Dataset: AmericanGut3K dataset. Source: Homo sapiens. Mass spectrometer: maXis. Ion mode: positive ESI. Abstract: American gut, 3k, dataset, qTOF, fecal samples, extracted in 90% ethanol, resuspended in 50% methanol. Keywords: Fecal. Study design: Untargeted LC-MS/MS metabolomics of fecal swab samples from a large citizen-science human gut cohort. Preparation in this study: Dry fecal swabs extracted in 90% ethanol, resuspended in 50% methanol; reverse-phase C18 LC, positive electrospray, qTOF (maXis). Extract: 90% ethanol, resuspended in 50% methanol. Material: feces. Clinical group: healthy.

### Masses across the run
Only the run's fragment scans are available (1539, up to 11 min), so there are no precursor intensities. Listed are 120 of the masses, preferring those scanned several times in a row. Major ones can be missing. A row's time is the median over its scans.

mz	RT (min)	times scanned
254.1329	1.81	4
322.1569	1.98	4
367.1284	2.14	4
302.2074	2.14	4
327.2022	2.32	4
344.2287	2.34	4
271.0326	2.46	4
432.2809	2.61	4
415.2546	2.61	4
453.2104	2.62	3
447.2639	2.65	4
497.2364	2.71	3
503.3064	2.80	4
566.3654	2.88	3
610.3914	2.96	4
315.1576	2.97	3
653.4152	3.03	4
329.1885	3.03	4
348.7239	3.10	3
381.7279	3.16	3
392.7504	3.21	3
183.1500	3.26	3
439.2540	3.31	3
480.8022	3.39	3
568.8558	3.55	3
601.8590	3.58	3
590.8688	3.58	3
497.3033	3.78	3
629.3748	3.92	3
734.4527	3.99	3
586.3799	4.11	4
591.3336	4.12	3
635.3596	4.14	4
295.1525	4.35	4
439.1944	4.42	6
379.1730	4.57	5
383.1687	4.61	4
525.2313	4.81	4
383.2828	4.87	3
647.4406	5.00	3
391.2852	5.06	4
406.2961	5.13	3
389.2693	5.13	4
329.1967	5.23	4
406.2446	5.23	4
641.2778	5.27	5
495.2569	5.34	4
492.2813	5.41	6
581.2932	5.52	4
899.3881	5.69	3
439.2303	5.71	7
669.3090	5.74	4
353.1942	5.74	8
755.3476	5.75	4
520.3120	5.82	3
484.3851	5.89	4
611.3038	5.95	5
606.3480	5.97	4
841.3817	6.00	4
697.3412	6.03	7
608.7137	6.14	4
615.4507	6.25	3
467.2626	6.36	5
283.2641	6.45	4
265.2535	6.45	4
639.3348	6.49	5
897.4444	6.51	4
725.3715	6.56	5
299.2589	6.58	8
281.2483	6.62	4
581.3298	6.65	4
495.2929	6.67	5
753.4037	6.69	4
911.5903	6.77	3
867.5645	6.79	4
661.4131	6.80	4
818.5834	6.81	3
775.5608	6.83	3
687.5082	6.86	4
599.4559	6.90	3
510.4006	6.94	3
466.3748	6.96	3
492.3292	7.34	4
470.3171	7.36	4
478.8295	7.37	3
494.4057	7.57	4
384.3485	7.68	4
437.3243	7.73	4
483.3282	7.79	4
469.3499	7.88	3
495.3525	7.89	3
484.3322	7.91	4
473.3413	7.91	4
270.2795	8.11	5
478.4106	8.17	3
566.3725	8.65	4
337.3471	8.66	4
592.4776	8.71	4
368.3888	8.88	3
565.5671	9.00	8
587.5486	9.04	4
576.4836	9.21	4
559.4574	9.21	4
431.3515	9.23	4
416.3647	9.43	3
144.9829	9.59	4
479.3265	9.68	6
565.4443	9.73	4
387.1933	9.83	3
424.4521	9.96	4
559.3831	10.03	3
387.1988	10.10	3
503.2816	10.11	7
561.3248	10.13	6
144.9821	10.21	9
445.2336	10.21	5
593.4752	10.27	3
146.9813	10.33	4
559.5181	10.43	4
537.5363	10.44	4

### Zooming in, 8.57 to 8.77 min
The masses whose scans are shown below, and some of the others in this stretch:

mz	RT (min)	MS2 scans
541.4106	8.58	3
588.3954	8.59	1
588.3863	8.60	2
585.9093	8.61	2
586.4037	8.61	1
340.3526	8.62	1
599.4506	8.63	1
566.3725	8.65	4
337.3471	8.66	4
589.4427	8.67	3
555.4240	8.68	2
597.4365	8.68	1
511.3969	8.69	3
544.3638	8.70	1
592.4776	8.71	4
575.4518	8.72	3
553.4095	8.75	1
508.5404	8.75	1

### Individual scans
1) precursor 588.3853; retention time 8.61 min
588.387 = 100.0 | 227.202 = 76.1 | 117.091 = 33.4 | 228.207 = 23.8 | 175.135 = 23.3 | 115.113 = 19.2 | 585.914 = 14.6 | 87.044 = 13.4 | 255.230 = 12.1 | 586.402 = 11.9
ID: Low-mass fragments fit 117.091 C6H13O2+, 87.044 C4H7O2+.

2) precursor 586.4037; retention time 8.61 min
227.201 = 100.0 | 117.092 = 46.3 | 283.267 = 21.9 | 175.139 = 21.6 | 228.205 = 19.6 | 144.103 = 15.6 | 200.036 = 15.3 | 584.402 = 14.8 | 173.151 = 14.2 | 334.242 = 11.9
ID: Low-mass fragments fit 117.092 C6H13O2+.

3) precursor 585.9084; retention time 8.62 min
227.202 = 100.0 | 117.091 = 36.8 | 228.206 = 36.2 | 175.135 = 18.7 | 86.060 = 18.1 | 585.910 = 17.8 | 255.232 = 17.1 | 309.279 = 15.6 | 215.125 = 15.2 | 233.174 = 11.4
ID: Low-mass fragments fit 86.060 C4H8NO+.

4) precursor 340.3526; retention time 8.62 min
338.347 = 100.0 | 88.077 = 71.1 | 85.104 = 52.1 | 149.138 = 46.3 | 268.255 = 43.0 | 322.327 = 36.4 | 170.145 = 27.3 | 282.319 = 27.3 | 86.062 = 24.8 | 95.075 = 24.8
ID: No annotation.

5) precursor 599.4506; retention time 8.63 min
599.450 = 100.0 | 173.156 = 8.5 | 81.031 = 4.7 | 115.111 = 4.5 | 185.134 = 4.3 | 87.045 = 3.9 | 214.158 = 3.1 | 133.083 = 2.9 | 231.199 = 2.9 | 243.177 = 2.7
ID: Best ion formula, uncertain: C32H64NaO8+. A better scan would help confirm this.

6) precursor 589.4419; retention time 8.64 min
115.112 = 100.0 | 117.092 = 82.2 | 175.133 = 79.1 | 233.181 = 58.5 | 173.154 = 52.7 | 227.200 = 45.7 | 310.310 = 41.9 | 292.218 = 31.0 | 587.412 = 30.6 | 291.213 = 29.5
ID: Best ion formula, uncertain: C36H61O6+. A better scan would help confirm this.

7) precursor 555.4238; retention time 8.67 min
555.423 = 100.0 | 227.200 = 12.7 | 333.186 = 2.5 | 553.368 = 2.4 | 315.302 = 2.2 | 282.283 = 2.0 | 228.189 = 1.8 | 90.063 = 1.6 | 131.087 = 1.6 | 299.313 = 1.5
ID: Ion formula C30H60NaO7+; adduct and structure open. A better scan would help confirm this.

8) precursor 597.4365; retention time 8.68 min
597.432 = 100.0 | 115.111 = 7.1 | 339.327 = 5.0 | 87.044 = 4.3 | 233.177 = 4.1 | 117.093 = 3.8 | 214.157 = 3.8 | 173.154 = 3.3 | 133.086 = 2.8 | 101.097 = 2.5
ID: Low-mass fragments fit 87.044 C4H7O2+.

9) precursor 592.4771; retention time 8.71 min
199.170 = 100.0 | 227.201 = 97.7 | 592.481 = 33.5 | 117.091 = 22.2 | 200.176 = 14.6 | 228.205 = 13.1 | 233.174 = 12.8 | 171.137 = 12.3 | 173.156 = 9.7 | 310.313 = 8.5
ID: Best ion formula, uncertain: C32H66NO8+. Another ion of the same compound would help confirm this.
Peak formulas, by exact mass: 117.091 = C6H13O2+; 171.137 = C10H19O2+; 227.201 = C14H27O2+; 233.174 = C12H25O4+; 592.481 = C32H66NO8+ (precursor)

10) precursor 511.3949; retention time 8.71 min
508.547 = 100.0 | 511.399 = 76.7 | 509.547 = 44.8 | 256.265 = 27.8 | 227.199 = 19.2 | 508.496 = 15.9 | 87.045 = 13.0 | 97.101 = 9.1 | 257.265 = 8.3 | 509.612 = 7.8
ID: Best ion formula, uncertain: C28H56NaO6+. A better scan would help confirm this. Some main peaks are unassigned, so the spectrum may be mixed.

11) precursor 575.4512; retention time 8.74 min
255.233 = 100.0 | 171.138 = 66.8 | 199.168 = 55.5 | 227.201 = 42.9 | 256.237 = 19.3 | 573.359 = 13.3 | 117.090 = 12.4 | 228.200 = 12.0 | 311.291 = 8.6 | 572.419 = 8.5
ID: Ion formula C32H63O8+; adduct and structure open. A better scan would help confirm this.
Chance of each structure for C32H62O8 [M+H]+: CCCCCCCCCCCC(=O)OCCOCCOCCOCCOCCOC(=O)CCCCCCCCC: 0.10; not listed: 0.90
Peak formulas, by exact mass: 117.090 = C6H13O2+; 171.138 = C10H19O2+; 199.168 = C12H23O2+; 227.201 = C14H27O2+; 255.233 = C16H31O2+

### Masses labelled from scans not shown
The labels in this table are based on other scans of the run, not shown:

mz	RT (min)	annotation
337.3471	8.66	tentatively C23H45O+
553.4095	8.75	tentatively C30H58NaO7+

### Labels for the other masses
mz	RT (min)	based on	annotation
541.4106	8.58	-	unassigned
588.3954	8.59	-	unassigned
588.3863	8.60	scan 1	unassigned
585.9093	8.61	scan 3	unassigned
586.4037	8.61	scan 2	unassigned
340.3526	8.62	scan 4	unassigned
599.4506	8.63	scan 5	tentatively C32H64NaO8+
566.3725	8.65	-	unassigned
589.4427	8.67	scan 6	tentatively C36H61O6+
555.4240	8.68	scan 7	probably C30H60NaO7+
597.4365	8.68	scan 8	unassigned
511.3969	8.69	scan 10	tentatively C28H56NaO6+ (the spectrum may be mixed)
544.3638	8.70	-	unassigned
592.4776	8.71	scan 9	tentatively C32H66NO8+
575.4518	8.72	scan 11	probably C32H63O8+
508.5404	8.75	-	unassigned